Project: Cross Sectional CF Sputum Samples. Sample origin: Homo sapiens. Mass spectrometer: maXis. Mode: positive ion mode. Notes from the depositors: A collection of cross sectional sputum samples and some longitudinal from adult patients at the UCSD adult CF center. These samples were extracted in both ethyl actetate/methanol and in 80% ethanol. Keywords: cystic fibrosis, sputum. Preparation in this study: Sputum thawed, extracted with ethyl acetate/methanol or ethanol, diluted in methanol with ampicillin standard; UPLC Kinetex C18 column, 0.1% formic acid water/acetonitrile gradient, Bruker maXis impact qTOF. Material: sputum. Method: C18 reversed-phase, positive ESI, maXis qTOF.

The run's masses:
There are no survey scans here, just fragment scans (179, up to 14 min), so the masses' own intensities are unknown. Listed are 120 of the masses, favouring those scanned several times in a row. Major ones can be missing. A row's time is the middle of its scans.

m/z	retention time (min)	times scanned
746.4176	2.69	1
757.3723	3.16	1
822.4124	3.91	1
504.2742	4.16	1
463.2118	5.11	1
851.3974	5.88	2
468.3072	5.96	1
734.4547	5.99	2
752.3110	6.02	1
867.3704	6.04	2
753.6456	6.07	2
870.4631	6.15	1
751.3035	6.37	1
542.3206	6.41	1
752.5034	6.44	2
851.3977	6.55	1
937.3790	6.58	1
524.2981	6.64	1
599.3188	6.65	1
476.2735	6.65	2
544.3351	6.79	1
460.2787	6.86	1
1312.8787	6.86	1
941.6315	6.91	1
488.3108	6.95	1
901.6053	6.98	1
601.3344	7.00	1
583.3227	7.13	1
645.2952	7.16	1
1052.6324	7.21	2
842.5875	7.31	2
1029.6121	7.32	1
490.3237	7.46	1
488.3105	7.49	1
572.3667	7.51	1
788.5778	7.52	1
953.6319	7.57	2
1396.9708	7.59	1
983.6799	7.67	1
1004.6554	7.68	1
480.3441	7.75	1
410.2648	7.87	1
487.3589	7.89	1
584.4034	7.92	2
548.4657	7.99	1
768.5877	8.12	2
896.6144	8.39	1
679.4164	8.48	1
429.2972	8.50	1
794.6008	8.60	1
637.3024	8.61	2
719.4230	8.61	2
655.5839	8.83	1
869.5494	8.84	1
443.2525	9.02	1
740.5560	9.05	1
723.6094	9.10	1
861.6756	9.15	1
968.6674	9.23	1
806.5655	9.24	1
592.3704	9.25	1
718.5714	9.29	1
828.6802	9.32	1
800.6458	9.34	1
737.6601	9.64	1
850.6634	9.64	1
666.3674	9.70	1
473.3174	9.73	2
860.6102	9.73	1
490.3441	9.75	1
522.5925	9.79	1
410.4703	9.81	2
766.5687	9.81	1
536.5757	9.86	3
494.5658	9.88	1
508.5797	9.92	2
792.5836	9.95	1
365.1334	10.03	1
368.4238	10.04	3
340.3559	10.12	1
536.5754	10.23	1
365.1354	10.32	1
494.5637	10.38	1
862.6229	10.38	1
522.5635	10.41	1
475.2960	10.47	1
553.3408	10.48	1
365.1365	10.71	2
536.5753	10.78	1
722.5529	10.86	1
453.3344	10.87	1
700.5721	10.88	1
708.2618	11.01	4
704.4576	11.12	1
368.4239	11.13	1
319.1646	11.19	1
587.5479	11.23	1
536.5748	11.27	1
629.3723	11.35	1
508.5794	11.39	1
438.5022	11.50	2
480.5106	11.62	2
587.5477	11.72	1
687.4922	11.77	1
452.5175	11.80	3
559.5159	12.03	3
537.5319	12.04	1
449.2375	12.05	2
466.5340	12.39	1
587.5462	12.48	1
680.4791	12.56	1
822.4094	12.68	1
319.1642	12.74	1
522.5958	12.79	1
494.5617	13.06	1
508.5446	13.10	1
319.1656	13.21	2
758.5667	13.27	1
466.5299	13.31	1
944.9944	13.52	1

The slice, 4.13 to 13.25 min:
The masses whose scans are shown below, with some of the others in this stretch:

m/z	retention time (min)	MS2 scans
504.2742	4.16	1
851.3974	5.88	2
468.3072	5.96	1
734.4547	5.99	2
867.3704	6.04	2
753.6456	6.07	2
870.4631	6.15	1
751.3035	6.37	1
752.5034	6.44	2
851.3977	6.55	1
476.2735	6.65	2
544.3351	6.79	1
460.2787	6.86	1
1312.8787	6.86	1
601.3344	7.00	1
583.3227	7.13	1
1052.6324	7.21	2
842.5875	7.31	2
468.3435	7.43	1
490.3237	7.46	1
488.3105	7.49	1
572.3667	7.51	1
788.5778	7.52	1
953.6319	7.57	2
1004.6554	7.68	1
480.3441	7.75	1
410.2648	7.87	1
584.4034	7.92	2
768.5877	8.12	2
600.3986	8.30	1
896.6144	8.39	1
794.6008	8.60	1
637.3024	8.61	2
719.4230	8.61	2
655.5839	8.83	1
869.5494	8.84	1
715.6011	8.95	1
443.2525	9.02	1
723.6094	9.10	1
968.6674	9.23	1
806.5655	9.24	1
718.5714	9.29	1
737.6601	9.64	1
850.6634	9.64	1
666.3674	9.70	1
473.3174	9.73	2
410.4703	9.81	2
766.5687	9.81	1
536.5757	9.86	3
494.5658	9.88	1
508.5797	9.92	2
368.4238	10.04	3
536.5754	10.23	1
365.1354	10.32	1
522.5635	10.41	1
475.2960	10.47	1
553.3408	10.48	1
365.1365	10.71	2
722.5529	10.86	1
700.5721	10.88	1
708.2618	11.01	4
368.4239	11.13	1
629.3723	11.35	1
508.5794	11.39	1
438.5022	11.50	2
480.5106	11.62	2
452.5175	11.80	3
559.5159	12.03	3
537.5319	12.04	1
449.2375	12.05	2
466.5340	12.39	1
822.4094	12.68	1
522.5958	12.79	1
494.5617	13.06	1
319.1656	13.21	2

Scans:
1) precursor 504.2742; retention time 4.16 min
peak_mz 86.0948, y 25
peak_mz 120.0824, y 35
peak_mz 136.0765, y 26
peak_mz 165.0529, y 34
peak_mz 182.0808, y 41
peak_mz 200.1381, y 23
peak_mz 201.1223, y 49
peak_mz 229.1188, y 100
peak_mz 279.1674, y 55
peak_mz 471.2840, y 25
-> Ion formula probably C20H38N7O8+. The call may need more than this one scan. (p = 0.73).
Fragment ions: m/z 136.0765 C8H10NO+; m/z 182.0808 C9H12NO3+; m/z 201.1223 C9H17N2O3+

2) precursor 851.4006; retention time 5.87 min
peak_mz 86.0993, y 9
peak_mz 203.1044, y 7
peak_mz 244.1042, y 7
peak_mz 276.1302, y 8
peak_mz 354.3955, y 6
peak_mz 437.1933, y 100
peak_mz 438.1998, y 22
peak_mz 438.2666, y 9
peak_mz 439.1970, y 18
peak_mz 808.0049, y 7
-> Ion formula probably C48H60NaO12+. A better scan would help confirm this. (p = 0.74).
Fragment ions: m/z 203.1044 C11H16NaO2+

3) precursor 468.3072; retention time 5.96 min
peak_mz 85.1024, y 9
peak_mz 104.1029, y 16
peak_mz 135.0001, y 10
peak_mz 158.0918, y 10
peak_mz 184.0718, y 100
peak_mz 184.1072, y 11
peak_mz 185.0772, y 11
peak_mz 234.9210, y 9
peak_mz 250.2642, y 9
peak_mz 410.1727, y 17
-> Composition C22H47NO7P+; not identified further. (p = 0.98)

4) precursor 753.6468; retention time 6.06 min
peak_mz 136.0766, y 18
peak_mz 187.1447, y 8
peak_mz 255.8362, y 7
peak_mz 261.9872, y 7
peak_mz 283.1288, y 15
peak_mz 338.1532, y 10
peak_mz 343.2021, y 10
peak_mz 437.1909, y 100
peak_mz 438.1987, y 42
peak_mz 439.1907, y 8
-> Low-mass fragments fit 136.0766 C8H10NO+. Possible markers: 136.0766 (tyrosine immonium). No confident formula. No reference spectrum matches.

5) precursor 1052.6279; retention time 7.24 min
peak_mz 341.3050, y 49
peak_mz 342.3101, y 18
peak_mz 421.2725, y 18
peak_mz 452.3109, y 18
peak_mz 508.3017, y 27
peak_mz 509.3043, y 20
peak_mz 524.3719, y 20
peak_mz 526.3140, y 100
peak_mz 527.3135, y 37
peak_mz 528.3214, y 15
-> Ion formula probably C48H97N2O18P2+. What was isolated is the M+1 isotope of that ion.

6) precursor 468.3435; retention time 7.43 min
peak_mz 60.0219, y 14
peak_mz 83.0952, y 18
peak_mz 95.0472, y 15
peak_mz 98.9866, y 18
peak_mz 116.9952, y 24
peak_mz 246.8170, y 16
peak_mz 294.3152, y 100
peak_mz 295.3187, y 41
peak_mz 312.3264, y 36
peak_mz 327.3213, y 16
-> Tentatively the lipid LPE O-18:0 (C23H50NO6P, [M+H]+).

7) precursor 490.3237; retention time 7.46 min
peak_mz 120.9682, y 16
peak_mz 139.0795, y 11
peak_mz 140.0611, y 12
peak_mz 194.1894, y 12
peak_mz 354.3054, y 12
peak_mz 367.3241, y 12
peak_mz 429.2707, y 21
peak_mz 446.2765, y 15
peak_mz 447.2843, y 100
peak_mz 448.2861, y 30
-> Elutes with scan 6, and together they fit one molecule, C23H50NO6P, as [M+H]+ there and [M+Na]+ here. The ion is then C23H50NNaO6P+.
Fragment ions: m/z 120.9682 C2H2O4P+; m/z 140.0611 C11H8+•; m/z 194.1894 C13H24N+; m/z 447.2843 C21H45NaO6P+ loss of C2H5N

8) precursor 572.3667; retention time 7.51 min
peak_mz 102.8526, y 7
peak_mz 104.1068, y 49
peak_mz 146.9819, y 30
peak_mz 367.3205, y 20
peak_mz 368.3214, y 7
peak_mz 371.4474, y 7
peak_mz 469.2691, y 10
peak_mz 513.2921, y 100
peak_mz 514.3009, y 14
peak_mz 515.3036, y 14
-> Likely formula C28H56NO7P ([M+Na]+, ion C28H56NNaO7P+). (p = 0.93). Class: Glycerophospholipids.
Fragment ions: m/z 104.1068 C5H14NO+; m/z 146.9819 C2H5NaO4P+; m/z 469.2691 C23H43NaO6P+ loss of C5H13NO; m/z 513.2921 C25H47NaO7P+ loss of C3H9N

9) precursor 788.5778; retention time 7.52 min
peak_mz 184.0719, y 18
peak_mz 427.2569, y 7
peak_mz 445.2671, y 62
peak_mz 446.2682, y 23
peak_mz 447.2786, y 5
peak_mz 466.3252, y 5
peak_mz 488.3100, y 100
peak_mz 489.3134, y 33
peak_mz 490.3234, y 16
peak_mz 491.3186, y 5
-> Ion formula probably C43H83NO9P+.

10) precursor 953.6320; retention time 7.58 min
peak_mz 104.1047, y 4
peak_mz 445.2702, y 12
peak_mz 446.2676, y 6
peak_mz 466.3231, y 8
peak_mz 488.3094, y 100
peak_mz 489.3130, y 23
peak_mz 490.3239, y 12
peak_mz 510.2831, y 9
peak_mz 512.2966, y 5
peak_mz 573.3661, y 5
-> Ion formula probably C46H96N2NaO12P2+. Another ion of the same compound would help confirm this. (p = 0.80)

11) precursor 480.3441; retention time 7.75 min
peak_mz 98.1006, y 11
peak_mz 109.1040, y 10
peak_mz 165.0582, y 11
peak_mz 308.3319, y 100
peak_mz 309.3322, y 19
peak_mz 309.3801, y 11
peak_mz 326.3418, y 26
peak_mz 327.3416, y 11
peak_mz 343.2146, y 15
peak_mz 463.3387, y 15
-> Composition C24H51NO6P+; not identified further. (p = 0.94).
Fragment ions: m/z 308.3319 C21H42N+ loss of C3H9O6P; m/z 326.3418 C21H44NO+ loss of C3H7O5P

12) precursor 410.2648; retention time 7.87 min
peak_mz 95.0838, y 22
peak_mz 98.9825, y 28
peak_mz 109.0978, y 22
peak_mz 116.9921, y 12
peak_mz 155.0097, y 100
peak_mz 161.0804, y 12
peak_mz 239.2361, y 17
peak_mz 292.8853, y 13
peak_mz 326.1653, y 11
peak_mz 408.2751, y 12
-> Likely CPA(16:0/0:0), CCCCCCCCCCCCCCCC(=O)OCC1COP(=O)(O)O1 or a close isomer (C19H37O6P, [M+NH4]+).

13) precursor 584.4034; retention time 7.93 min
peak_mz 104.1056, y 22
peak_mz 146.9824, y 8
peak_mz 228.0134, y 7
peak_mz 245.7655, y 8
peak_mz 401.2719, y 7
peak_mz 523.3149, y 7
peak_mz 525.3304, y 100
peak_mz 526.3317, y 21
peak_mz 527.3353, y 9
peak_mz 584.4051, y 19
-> Tentatively the lipid LPC O-22:2 (C30H60NO6P, [M+Na]+). (p = 0.64).
Fragment ions: m/z 146.9824 C2H5NaO4P+; m/z 525.3304 C27H51NaO6P+ loss of C3H9N; m/z 584.4051 C30H60NNaO6P+ precursor

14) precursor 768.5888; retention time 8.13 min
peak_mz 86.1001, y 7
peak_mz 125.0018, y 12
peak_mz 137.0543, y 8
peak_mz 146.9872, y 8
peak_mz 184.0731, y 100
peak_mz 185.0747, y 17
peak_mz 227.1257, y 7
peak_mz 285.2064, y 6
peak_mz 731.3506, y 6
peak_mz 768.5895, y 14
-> Likely the lipid PC O-36:4 (C44H82NO7P, [M+H]+). (p = 0.74).
Fragment ions: m/z 184.0731 C5H15NO4P+; m/z 285.2064 C16H29O4+; m/z 768.5895 C44H83NO7P+ precursor

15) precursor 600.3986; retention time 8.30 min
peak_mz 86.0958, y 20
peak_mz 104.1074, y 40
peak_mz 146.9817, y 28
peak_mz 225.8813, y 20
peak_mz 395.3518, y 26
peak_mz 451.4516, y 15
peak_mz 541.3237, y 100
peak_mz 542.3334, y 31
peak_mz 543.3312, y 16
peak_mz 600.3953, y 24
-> Likely the lipid LPC 22:1 (C30H60NO7P, [M+Na]+). (p = 0.74).
Fragment ions: m/z 86.0958 C5H12N+; m/z 104.1074 C5H14NO+; m/z 146.9817 C2H5NaO4P+; m/z 541.3237 C27H51NaO7P+ loss of C3H9N; m/z 600.3953 C30H60NNaO7P+ precursor

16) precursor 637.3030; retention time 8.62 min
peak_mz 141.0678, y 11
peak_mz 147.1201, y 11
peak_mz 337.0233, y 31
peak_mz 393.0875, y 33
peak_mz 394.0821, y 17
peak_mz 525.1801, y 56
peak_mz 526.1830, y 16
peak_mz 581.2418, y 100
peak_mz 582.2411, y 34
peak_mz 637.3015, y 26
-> Ion formula probably C33H51O8P2+. (p = 0.58).
Structure candidates for C33H50O8P2 [M+H]+, most likely first: CC(C)(C)c1ccc(OP2(=O)OCC3(CO2)COP(=O)(Oc2ccc(C(C)(C)C)cc2C(C)(C)C)OC3)c(C(C)(C)C)c1 47%; something else 53%
Fragment ions: m/z 141.0678 C4H14O3P+; m/z 337.0233 C11H15O8P2+; m/z 393.0875 C15H23O8P2+; m/z 525.1801 C25H35O8P2+ loss of C8H16; m/z 581.2418 C29H43O8P2+ loss of C4H8; m/z 637.3015 C33H51O8P2+ precursor

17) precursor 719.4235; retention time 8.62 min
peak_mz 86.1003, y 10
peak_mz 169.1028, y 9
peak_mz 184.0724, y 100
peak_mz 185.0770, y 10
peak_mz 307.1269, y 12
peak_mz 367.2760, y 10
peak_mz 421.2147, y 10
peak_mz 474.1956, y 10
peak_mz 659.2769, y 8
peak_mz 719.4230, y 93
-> No confident formula. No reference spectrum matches.

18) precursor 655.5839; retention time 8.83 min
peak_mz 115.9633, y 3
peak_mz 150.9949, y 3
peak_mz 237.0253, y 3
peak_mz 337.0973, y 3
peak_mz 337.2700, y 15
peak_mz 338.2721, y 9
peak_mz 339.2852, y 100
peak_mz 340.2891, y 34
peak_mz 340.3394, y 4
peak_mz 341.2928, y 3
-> Composition C38H80NaO6+; not identified further. (p = 0.91).
Fragment ions: m/z 339.2852 C19H40NaO3+

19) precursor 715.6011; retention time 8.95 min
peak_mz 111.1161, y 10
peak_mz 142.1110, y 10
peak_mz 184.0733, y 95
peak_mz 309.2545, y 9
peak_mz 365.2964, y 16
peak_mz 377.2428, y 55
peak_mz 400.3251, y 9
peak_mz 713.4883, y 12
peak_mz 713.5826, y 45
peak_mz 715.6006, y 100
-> Low-mass fragments fit 111.1161 C8H15+. No confident formula. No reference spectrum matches.

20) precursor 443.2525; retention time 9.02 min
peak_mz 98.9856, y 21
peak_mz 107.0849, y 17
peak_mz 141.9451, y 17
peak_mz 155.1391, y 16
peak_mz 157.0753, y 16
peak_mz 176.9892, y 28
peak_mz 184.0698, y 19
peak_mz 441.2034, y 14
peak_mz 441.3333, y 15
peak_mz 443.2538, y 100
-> Low-mass fragments fit 157.0753 C10H9N2+, 107.0849 C8H11+. No confident formula. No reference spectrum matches.

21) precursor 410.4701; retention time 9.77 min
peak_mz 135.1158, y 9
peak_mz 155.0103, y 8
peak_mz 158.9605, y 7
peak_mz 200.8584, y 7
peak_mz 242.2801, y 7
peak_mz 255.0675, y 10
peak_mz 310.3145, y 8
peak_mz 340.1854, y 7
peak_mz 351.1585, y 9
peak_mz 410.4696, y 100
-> Ion formula probably C28H60N+. A better scan would help confirm this.

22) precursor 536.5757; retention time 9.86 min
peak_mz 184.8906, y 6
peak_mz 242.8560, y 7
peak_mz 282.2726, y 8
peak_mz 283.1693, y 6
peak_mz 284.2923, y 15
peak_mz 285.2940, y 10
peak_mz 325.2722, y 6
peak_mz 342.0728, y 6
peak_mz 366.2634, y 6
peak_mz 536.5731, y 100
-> Ion formula probably C36H74NO+.

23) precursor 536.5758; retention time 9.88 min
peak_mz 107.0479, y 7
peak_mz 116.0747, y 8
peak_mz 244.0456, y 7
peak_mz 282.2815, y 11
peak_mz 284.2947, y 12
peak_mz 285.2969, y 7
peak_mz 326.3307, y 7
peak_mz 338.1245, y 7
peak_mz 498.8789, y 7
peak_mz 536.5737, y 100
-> Ion formula probably C36H74NO+.

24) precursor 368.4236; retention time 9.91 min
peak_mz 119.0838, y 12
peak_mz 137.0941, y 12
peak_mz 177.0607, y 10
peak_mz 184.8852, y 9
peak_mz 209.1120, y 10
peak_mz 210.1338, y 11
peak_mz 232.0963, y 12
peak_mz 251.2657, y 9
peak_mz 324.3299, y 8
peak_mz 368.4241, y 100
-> Ion formula probably C25H54N+. A better scan would help confirm this.

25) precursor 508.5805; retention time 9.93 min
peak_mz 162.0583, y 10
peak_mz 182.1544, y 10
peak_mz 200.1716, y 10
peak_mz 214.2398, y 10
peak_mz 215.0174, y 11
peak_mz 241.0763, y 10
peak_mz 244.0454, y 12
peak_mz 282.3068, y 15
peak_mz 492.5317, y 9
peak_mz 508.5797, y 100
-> Ion formula probably C35H74N+.

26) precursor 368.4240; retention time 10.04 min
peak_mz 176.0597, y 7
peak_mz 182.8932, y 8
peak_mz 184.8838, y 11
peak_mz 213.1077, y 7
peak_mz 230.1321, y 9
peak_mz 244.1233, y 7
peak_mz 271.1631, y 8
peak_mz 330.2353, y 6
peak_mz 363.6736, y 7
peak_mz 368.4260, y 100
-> Ion formula probably C25H54N+.

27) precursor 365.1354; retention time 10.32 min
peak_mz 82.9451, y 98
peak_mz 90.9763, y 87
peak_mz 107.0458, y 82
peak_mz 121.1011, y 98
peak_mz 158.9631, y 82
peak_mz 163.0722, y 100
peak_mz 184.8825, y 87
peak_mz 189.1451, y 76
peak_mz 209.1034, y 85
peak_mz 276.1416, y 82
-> Ion formula probably C22H21O5+. May be an in-source fragment. Some main peaks are unassigned, so the spectrum may be mixed.

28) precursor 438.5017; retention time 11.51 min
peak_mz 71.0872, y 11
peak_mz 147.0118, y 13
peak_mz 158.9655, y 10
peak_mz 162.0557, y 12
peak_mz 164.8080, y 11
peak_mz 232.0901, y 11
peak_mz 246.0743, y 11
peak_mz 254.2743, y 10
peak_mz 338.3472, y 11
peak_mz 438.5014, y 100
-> Ion formula probably C30H64N+. A better scan would help confirm this.

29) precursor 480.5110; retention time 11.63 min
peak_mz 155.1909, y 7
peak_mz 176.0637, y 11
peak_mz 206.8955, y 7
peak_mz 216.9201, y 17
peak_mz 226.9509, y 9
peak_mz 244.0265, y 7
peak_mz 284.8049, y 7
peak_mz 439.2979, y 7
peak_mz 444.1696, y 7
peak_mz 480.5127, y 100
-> Ion formula probably C32H66NO+. A better scan would help confirm this.

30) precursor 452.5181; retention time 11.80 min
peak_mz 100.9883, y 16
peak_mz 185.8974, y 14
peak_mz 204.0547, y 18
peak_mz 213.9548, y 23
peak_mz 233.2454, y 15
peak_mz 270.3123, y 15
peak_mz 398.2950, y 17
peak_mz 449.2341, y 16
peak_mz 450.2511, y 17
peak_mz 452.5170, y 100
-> Ion formula probably C31H66N+. A better scan would help confirm this. Some main peaks are unassigned, so the spectrum may be mixed.

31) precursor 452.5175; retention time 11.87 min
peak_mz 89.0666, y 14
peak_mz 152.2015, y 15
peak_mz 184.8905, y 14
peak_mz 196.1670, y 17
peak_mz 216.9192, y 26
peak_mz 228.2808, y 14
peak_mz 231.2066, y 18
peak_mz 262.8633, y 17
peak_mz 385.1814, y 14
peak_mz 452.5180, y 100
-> Ion formula probably C31H66N+. A better scan would help confirm this. Some main peaks are unassigned, so the spectrum may be mixed.

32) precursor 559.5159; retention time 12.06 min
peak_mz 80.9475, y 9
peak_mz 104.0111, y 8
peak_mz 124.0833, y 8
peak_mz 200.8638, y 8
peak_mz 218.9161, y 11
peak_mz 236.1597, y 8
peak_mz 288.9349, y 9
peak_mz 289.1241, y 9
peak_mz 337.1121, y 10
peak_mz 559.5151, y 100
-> Ion formula probably C34H68N2NaO2+. Another ion of the same compound would help confirm this.

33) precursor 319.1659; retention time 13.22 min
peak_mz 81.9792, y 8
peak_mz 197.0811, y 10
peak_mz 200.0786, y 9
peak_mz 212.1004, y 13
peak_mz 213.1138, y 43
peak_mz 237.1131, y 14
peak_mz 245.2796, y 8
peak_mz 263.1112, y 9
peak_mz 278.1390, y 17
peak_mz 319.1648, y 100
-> Tentative formulas, best first: C17H23N2O4+ 0.33. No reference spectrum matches.

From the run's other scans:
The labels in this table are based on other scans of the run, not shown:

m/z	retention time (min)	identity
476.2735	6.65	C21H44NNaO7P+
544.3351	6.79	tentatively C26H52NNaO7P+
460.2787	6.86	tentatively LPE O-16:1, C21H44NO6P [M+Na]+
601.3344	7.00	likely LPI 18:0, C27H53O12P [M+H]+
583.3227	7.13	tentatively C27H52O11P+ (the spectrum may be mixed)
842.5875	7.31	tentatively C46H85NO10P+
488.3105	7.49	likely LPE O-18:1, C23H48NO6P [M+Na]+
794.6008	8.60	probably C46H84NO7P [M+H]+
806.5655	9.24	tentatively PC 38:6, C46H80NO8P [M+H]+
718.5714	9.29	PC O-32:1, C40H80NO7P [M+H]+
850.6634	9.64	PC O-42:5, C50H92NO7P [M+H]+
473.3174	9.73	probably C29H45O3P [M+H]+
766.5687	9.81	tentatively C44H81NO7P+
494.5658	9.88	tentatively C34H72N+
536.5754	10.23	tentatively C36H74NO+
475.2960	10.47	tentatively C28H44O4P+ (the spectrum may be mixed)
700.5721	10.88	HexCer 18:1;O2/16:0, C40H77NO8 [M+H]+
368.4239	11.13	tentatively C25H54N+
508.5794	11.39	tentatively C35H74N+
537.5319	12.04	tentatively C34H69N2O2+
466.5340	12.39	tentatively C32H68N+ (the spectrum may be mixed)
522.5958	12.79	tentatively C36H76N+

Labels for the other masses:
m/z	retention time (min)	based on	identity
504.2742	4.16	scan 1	tentatively C20H38N7O8+
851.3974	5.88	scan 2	tentatively C48H60NaO12+
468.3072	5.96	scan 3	C22H47NO7P+
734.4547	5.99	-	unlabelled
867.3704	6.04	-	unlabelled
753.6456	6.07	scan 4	unlabelled
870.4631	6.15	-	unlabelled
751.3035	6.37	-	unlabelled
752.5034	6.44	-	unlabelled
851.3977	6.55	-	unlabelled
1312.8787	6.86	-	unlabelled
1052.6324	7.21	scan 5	perhaps an isotope peak of C48H97N2O18P2+
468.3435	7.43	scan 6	tentatively LPE O-18:0, C23H50NO6P [M+H]+
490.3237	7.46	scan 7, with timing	probably [M+Na]+ of the molecule that gives 468.3435 (tentatively LPE O-18:0)
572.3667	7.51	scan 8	probably C28H56NO7P [M+Na]+
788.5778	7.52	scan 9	tentatively C43H83NO9P+
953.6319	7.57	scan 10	tentatively C46H96N2NaO12P2+
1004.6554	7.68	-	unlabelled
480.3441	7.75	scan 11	C24H51NO6P+
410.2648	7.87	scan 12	likely CPA(16:0/0:0) or an isomer, C19H37O6P [M+NH4]+
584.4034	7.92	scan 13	tentatively LPC O-22:2, C30H60NO6P [M+Na]+
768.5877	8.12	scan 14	likely PC O-36:4, C44H82NO7P [M+H]+
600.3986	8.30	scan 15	likely LPC 22:1, C30H60NO7P [M+Na]+
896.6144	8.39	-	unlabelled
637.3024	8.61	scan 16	tentatively C33H51O8P2+
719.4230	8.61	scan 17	unlabelled
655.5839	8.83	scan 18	C38H80NaO6+
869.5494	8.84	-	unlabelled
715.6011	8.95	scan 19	unlabelled
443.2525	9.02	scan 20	unlabelled
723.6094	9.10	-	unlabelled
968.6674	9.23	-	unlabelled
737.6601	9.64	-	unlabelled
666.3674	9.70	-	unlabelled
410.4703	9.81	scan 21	tentatively C28H60N+
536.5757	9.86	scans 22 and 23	tentatively C36H74NO+
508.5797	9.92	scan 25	tentatively C35H74N+
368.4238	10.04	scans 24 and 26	tentatively C25H54N+
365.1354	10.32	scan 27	tentatively C22H21O5+ (the spectrum may be mixed)
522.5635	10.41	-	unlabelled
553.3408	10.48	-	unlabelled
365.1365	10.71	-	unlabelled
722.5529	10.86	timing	probably [M+Na]+ of the molecule that gives 700.5721 (HexCer 18:1;O2/16:0)
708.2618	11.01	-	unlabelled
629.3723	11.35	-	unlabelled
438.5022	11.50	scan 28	tentatively C30H64N+
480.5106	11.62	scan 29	tentatively C32H66NO+
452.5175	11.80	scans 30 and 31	tentatively C31H66N+ (the spectrum may be mixed)
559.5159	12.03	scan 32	tentatively C34H68N2NaO2+
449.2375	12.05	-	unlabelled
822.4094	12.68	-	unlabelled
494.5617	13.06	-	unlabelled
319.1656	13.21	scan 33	unlabelled

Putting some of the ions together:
- At 7.43 min, 2 masses probably come from one molecule, tentatively LPE O-18:0 (C23H50NO6P): 468.3435 [M+H]+ and 490.3237 [M+Na]+.
- At 10.88 min, 2 masses probably come from one molecule, HexCer 18:1;O2/16:0 (C40H77NO8): 700.5721 [M+H]+ and 722.5529 [M+Na]+.